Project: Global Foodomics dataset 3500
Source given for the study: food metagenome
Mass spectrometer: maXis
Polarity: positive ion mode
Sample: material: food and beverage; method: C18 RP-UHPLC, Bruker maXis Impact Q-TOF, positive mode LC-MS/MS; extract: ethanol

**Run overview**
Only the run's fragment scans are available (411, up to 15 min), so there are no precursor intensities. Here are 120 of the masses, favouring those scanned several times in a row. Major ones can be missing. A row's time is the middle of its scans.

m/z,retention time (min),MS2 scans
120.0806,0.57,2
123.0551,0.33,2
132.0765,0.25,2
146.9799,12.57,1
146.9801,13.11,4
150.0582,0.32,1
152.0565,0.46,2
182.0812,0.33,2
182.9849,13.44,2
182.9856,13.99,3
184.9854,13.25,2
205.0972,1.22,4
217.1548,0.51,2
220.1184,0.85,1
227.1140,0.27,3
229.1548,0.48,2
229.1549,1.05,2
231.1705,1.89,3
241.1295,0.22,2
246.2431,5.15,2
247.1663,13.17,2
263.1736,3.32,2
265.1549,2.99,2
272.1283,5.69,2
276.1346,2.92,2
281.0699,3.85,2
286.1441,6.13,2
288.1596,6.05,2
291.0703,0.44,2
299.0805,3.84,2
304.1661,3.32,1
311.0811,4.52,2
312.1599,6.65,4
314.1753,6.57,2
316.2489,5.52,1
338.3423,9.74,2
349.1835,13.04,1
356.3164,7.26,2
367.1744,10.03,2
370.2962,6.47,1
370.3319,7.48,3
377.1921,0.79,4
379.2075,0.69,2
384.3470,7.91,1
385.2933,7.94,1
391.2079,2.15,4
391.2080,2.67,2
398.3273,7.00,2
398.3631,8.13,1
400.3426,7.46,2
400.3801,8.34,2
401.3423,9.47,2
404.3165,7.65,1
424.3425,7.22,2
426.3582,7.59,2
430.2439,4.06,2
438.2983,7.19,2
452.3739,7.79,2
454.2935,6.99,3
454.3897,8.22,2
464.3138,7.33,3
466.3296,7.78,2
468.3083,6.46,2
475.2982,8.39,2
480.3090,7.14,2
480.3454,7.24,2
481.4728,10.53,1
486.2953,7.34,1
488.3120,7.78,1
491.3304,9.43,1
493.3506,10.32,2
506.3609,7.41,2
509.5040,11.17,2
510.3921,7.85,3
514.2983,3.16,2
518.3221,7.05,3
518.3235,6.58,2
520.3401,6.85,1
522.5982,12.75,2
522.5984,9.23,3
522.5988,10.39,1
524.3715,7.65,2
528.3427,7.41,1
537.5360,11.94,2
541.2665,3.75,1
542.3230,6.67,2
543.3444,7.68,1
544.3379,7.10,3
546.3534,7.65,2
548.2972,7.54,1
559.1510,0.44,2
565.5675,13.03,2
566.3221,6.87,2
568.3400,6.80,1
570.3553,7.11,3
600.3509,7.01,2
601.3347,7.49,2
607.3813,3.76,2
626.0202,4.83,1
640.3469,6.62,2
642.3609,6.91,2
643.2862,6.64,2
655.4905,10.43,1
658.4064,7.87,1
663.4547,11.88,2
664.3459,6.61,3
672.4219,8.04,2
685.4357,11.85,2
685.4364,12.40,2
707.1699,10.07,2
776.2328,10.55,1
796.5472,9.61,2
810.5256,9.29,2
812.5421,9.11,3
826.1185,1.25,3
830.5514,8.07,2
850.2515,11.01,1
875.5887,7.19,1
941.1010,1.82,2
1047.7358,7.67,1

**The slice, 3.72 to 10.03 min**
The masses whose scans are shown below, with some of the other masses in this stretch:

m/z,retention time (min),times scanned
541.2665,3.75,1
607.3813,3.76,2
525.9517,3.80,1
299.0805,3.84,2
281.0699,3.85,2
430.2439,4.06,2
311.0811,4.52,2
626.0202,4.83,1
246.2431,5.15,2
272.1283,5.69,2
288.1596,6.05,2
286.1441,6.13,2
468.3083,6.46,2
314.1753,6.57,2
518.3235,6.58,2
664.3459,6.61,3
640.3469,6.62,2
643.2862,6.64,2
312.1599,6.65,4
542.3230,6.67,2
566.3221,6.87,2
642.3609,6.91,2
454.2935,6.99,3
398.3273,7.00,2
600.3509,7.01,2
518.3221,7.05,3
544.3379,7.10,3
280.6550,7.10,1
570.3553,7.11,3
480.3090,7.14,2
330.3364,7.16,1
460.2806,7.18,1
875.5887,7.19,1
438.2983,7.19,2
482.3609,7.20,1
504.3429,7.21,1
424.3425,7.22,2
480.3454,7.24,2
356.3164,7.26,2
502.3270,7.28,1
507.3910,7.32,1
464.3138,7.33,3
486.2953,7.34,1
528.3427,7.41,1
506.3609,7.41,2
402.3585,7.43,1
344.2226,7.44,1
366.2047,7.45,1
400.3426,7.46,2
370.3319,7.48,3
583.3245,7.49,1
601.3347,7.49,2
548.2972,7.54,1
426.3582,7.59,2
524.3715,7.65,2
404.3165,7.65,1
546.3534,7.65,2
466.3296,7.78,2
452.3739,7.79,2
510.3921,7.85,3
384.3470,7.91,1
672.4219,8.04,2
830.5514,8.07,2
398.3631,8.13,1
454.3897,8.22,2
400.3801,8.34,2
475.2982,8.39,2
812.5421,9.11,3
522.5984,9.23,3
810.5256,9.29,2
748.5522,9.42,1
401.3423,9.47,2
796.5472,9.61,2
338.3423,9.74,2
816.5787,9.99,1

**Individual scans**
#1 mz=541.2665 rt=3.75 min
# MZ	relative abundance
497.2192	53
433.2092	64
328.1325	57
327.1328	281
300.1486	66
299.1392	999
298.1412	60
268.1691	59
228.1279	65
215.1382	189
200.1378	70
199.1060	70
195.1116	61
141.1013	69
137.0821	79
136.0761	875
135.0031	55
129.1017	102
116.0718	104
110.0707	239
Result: Low-mass fragments fit 136.0761 C8H10NO+, 129.1017 C6H13N2O+, 110.0707 C5H8N3+. Often a marker: 136.0761 (tyrosine immonium), 110.0707 (histidine immonium); isomers are possible. No confident formula. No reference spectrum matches.

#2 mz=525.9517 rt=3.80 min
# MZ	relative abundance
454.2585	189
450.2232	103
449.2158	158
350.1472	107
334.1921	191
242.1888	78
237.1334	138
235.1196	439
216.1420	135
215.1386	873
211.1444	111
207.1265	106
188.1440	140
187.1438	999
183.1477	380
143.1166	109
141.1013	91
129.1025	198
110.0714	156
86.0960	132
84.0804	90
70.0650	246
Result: Low-mass fragments fit 129.1025 C6H13N2O+, 110.0714 C5H8N3+, 86.0960 C5H12N+, 84.0804 C5H10N+, 70.0650 C4H8N+. Often a marker: 110.0714 (histidine immonium), 70.0650 (proline immonium); isomers are possible. No confident formula. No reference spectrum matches.

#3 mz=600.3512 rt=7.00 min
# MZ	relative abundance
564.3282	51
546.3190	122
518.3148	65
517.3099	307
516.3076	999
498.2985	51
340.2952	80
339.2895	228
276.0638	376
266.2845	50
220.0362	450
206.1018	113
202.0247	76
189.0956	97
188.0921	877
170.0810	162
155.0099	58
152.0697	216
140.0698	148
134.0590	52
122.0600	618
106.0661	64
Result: Precursor loses 3 H2O to 546.3190. Low-mass fragments fit 170.0810 C8H12NO3+, 122.0600 C7H8NO+. No confident formula. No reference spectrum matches.

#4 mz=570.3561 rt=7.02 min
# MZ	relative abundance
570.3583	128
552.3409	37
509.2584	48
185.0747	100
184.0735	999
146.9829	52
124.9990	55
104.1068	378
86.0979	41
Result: Probably LPC 22:5, C30H52NO7P, as [M+H]+. (p = 0.88).
Assigned peaks: 570.3583: C30H53NO7P+ precursor | 184.0735: C5H15NO4P+ | 124.9990: C2H6O4P+ | 104.1068: C5H14NO+

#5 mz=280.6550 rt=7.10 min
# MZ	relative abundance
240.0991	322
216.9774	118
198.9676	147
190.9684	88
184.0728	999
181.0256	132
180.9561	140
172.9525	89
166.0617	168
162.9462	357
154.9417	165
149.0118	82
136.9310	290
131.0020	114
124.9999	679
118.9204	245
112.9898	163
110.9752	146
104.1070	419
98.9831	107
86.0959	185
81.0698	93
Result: Reads as inorganic or metal-containing ion. This scan alone may not settle the call. (p = 0.78)

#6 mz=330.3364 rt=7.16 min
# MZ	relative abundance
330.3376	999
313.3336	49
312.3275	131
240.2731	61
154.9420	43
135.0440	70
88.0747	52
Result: Tentative composition C20H44NO2+.

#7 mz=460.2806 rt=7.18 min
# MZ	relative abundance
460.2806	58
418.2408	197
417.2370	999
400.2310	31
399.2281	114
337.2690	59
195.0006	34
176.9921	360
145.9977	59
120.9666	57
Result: Tentatively the lipid LPE O-16:1 (C21H44NO6P, [M+Na]+). (p = 0.54).
Assigned peaks: 460.2806: C21H44NNaO6P+ precursor | 417.2370: C19H39NaO6P+ (loss of C2H5N) | 399.2281: C19H37NaO5P+ (loss of C2H7NO) | 176.9921: C3H7NaO5P+ | 145.9977: C2H6NNaO3P+

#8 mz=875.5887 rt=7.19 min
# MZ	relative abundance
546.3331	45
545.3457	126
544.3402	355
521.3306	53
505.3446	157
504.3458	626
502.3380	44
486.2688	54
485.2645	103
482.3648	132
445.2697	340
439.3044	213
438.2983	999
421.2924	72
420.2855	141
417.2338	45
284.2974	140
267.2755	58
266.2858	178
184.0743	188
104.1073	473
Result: Appears at about the same time as scan 7, and the two masses fit one molecule, C21H44NO6P, as [M+Na]+ there and [2M+H]+ here. Tentatively the lipid LPE O-16:1 (C21H44NO6P, [2M+H]+). This ion alone may not settle the call. (p = 0.66).
Assigned peaks: 546.3331: C24H54NO8P2+ | 504.3458: C26H51NO6P+ | 502.3380: C26H48NO8+ | 420.2855: C21H43NO5P+ | 104.1073: C5H14NO+

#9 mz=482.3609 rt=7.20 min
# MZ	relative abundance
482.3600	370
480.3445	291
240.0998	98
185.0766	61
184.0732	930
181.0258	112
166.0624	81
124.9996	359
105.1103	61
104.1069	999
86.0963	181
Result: LPC O-16:0, C24H52NO6P, [M+H]+ (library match). Branching and the place of the chain on the backbone are not determined.
Assigned peaks: 482.3600: C24H53NO6P+ precursor | 184.0732: C5H15NO4P+ | 166.0624: C5H13NO3P+ | 124.9996: C2H6O4P+ | 104.1069: C5H14NO+ | 86.0963: C5H12N+

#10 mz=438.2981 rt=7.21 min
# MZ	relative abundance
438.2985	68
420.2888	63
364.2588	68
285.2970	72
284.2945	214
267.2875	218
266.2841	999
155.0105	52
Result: Elutes with scan 7, and together they fit one molecule, C21H44NO6P, as [M+Na]+ there and [M+H]+ here. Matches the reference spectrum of LPE O-16:1: C21H44NO6P, ion [M+H]+.
Assigned peaks: 438.2985: C21H45NO6P+ precursor | 284.2945: C18H38NO+ | 266.2841: C18H36N+ | 155.0105: C3H8O5P+

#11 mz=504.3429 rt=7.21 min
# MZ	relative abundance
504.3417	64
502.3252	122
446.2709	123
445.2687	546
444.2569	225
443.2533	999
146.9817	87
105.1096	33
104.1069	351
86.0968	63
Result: Comes out with scan 9, and the two masses fit one molecule, C24H52NO6P, as [M+H]+ there and [M+Na]+ here. So this ion is probably C24H52NNaO6P+.

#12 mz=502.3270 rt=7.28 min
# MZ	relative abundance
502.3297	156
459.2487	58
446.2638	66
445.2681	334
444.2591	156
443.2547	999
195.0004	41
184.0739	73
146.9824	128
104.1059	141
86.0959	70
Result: Ion formula C24H50NNaO6P+; adduct and structure open.

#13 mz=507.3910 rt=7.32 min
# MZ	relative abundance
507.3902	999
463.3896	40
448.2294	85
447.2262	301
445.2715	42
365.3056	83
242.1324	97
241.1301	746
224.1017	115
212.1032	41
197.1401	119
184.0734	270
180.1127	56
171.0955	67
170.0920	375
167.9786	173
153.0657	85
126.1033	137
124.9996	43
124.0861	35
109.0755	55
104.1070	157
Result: Low-mass fragments fit 170.0920 C7H12N3O2+, 153.0657 C7H9N2O2+, 109.0755 C6H9N2+, 104.1070 C5H14NO+. Often a marker: 104.1070 (choline); isomers are possible. No confident formula. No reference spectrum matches.

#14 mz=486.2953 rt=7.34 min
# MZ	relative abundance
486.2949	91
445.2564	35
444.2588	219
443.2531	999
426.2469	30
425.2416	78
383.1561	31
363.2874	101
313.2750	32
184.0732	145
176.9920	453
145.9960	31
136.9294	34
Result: Probably LPE O-18:2, C23H46NO6P, as [M+Na]+. (p = 0.88).
Assigned peaks: 486.2949: C23H46NNaO6P+ precursor | 443.2531: C21H41NaO6P+ (loss of C2H5N) | 425.2416: C21H39NaO5P+ (loss of C2H7NO) | 363.2874: C21H40NaO3+ | 176.9920: C3H7NaO5P+

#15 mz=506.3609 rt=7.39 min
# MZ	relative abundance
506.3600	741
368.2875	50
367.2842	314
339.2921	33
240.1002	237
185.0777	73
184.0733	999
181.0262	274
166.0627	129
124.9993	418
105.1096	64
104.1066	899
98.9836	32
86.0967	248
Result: Tentatively the lipid LPC O-18:2 (C26H52NO6P, [M+H]+). (p = 0.50).
Assigned peaks: 506.3600: C26H53NO6P+ precursor | 240.1002: C8H19NO5P+ | 184.0733: C5H15NO4P+ | 181.0262: C5H10O5P+ | 166.0627: C5H13NO3P+ | 124.9993: C2H6O4P+ | 104.1066: C5H14NO+ | 86.0967: C5H12N+

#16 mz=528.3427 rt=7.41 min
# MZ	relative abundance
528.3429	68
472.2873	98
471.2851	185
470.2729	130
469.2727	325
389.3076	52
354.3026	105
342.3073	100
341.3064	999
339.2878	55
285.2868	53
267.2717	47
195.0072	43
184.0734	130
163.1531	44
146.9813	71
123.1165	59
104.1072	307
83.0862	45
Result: Elutes with scan 15, and the two masses fit one molecule, C26H52NO6P, as [M+H]+ there and [M+Na]+ here. Probably LPC O-18:2, C26H52NO6P, as [M+Na]+. (p = 0.83).
Assigned peaks: 528.3429: C26H52NNaO6P+ precursor | 471.2851: C23H45NaO6P+ (loss of C3H7N) | 341.3064: C24H39N+• | 339.2878: C21H39O3+ | 146.9813: C2H5NaO4P+ | 123.1165: C9H15+ | 104.1072: C5H14NO+ | 83.0862: C6H11+

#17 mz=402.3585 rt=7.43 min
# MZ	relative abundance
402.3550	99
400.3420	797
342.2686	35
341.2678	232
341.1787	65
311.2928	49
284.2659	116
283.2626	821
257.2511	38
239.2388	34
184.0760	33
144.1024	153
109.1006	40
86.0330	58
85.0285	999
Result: [M]+ of C23H48NO4; a weak lead is 2-hexadecanoyloxyethyl-bis(2-hydroxyethyl)-methylazanium, CCCCCCCCCCCCCCCC(=O)OCC[N+](C)(CCO)CCO or something close to it. This scan alone may not settle the call. (p = 0.64).
Assigned peaks: 402.3550: C23H48NO4+ precursor | 283.2626: C18H35O2+ | 144.1024: C7H14NO2+ | 109.1006: C8H13+ | 85.0285: C4H5O2+

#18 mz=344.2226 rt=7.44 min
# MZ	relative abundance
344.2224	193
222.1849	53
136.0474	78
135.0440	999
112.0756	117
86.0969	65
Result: Piperolein B, C21H29NO3, [M+H]+, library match (level 2). SMILES O=C(CCCCCCC=Cc1ccc2c(c1)OCO2)N1CCCCC1.
Assigned peaks: 344.2224: C21H30NO3+ precursor | 222.1849: C14H24NO+ (*C=CCCCCCCC(=O)N1CCCCC1) | 135.0440: C8H7O2+ | 112.0756: C6H10NO+ (*C(=O)N1CCCCC1) | 86.0969: C5H12N+ (*N1CCCCC1)

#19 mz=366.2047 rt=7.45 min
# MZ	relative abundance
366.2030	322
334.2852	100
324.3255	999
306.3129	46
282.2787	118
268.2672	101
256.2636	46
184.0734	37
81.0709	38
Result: Comes out with scan 18, and together they fit one molecule, C21H29NO3, as [M+H]+ there and [M+Na]+ here. The ion is then C21H29NNaO3+.

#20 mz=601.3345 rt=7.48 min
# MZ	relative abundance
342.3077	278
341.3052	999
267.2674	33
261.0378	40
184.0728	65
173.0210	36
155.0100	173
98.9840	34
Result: Probably LPI 18:0, C27H53O12P, as [M+H]+. (p = 0.78).
Assigned peaks: 341.3052: C21H41O3+ | 155.0100: C3H8O5P+

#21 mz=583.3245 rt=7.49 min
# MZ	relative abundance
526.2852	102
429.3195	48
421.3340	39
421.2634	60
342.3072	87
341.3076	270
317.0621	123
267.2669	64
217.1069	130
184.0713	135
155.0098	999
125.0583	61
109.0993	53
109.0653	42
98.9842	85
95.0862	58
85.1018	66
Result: Probably LPI 18:0, C27H53O12P, as [M+H-H2O]+. (p = 0.76).
Assigned peaks: 429.3195: C24H45O6+ | 317.0621: C9H18O10P+ | 217.1069: C10H17O5+ | 155.0098: C3H8O5P+ | 109.0653: C7H9O+ | 98.9842: H4O4P+ | 95.0862: C7H11+ | 85.1018: C6H13+

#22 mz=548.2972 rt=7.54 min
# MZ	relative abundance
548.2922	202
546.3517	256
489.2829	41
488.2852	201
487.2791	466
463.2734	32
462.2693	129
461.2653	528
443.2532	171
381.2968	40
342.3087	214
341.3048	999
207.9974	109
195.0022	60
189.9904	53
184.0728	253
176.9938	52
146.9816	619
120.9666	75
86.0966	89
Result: Tentatively the lipid LPS 18:0 (C24H48NO9P, [M+Na]+). (p = 0.65).
Assigned peaks: 548.2922: C24H48NNaO9P+ precursor | 487.2791: C23H45NaO7P+ (loss of CH3NO2) | 461.2653: C23H42O7P+ | 443.2532: C21H41NaO6P+ | 381.2968: C21H42NaO4+ | 341.3048: C21H41O3+ | 207.9974: C3H8NNaO6P+ | 195.0022: C3H9NaO6P+ | 189.9904: C5H5NO5P+ | 146.9816: C2H5NaO4P+ | 86.0966: C5H12N+

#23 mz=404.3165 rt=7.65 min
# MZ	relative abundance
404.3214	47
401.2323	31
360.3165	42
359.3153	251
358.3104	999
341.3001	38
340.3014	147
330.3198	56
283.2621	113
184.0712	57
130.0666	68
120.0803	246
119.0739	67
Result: Precursor loses CH2O2 to 358.3104. Ranked ion formulas (unconfirmed): C25H42NO3+ 0.95. The first would be C25H41NO3 as [M+H]+. Assuming C25H42NO3+: fragment formulas: 358.3104 C24H40NO+, 283.2621 C18H35O2+, 120.0803 C8H10N+. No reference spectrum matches.

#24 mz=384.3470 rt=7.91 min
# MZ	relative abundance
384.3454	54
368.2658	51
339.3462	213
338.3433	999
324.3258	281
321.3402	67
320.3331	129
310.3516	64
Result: Tentative composition C23H46NO3+.

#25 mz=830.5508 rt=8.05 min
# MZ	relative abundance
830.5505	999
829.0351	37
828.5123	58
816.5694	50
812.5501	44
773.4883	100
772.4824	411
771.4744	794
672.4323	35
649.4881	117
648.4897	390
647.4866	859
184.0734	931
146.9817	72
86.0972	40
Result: Tentative composition C42H82NNaO11P+.

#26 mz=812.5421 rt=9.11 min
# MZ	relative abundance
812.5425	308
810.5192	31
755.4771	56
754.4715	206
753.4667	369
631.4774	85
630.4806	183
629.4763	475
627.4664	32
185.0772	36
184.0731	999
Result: Tentative composition C42H80NNaO10P+. (p = 0.62).
Assigned peaks: 812.5425: C42H80NNaO10P+ precursor | 753.4667: C39H71NaO10P+ (loss of C3H9N)

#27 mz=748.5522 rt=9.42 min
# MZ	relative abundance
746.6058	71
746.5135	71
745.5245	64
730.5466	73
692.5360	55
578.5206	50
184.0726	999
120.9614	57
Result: Ranked ion formulas (unconfirmed): C47H74NO6+ 0.16. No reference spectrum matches.

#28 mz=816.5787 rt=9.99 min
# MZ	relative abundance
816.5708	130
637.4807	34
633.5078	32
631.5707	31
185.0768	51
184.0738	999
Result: Tentative composition C44H83NO10P+. (p = 0.81). Likely class: Glycerophospholipids.
Assigned peaks: 816.5708: C44H83NO10P+ precursor | 184.0738: C5H15NO4P+

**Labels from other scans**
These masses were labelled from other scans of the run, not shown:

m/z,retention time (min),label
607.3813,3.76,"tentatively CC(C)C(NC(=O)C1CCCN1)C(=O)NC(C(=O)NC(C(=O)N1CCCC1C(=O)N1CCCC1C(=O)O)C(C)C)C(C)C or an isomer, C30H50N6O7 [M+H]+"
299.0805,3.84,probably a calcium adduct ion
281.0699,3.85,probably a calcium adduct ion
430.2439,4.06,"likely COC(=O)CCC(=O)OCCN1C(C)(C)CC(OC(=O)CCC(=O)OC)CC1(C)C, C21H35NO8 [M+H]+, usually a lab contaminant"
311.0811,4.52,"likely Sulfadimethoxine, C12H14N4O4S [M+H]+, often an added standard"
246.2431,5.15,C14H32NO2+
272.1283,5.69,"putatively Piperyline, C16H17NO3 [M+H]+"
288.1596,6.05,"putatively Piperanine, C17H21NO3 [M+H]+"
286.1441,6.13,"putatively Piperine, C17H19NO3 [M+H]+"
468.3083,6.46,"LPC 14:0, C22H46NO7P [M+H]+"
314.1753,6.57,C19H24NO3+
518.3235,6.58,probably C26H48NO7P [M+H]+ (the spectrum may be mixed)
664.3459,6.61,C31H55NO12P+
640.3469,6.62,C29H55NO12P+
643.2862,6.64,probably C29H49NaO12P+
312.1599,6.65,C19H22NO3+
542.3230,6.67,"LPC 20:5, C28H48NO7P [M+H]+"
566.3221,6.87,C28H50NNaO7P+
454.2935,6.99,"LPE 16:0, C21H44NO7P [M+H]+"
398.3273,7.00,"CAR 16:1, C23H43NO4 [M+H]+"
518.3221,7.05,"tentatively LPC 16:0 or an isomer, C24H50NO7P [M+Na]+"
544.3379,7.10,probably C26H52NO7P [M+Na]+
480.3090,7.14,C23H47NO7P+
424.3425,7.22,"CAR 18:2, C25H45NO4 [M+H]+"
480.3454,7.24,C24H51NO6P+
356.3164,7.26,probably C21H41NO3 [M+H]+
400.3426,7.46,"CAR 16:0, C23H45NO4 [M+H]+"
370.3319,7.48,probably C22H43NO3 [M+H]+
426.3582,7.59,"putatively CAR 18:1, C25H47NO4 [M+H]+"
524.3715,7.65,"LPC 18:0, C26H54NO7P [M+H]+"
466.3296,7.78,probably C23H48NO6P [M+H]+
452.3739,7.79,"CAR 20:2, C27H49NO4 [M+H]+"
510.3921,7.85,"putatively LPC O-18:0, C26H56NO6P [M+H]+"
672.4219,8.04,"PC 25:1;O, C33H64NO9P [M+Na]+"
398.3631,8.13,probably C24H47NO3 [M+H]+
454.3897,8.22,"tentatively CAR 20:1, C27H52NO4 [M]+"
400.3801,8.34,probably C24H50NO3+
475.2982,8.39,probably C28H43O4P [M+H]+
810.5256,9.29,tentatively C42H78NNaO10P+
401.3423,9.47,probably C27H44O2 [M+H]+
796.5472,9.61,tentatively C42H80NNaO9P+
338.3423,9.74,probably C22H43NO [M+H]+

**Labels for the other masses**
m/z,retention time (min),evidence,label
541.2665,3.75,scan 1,unknown
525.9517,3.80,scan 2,unknown
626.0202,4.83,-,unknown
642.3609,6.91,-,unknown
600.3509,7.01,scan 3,unknown
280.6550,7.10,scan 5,probably an inorganic or metal-containing ion
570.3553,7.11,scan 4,"likely LPC 22:5, C30H52NO7P [M+H]+"
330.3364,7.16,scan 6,tentatively C20H44NO2+
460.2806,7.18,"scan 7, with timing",probably [M+Na]+ of the molecule that gives 438.2983 (putatively LPE O-16:1)
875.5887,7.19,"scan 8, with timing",probably [2M+H]+ of the molecule that gives 438.2983 (putatively LPE O-16:1)
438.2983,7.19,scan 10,"putatively LPE O-16:1, C21H44NO6P [M+H]+"
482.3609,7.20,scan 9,"putatively LPC O-16:0, C24H52NO6P [M+H]+"
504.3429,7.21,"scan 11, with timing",probably [M+Na]+ of the molecule that gives 482.3609 (putatively LPC O-16:0)
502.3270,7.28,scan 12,probably C24H50NNaO6P+
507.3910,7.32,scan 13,unknown
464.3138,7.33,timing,probably [M+H]+ of the molecule that gives 486.2953 (likely LPE O-18:2)
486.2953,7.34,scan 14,"likely LPE O-18:2, C23H46NO6P [M+Na]+"
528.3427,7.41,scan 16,"likely LPC O-18:2, C26H52NO6P [M+Na]+"
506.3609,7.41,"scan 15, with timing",probably [M+H]+ of the molecule that gives 528.3427 (likely LPC O-18:2)
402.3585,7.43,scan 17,"tentatively 2-hexadecanoyloxyethyl-bis(2-hydroxyethyl)-methylazanium or an isomer, C23H48NO4 [M]+, usually a lab contaminant"
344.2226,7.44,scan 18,"putatively Piperolein B, C21H29NO3 [M+H]+"
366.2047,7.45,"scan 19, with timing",probably [M+Na]+ of the molecule that gives 344.2226 (putatively Piperolein B)
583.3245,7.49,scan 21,"likely LPI 18:0, C27H53O12P [M+H-H2O]+"
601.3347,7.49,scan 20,"likely LPI 18:0, C27H53O12P [M+H]+"
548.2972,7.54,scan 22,"tentatively LPS 18:0, C24H48NO9P [M+Na]+"
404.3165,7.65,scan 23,unknown
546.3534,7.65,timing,probably [M+Na]+ of the molecule that gives 524.3715 (LPC 18:0)
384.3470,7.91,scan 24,tentatively C23H46NO3+
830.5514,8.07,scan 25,tentatively C42H82NNaO11P+
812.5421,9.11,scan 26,tentatively C42H80NNaO10P+
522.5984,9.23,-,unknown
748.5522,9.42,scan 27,unknown
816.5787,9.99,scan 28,tentatively C44H83NO10P+

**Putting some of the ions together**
- At 7.19 min, 3 masses probably come from one molecule, putatively LPE O-16:1 (C21H44NO6P): 438.2983 [M+H]+, 460.2806 [M+Na]+ and 875.5887 [2M+H]+.
- At 7.20 min, 2 masses probably come from one molecule, putatively LPC O-16:0 (C24H52NO6P): 482.3609 [M+H]+ and 504.3429 [M+Na]+.
- At 7.34 min, 2 masses probably come from one molecule, likely LPE O-18:2 (C23H46NO6P): 486.2953 [M+Na]+ and 464.3138 [M+H]+.
- At 7.41 min, 2 masses probably come from one molecule, likely LPC O-18:2 (C26H52NO6P): 528.3427 [M+Na]+ and 506.3609 [M+H]+.
- At 7.44 min, 2 masses probably come from one molecule, putatively Piperolein B (C21H29NO3): 344.2226 [M+H]+ and 366.2047 [M+Na]+.
- At 7.65 min, 2 masses probably come from one molecule, LPC 18:0 (C26H54NO7P): 524.3715 [M+H]+ and 546.3534 [M+Na]+.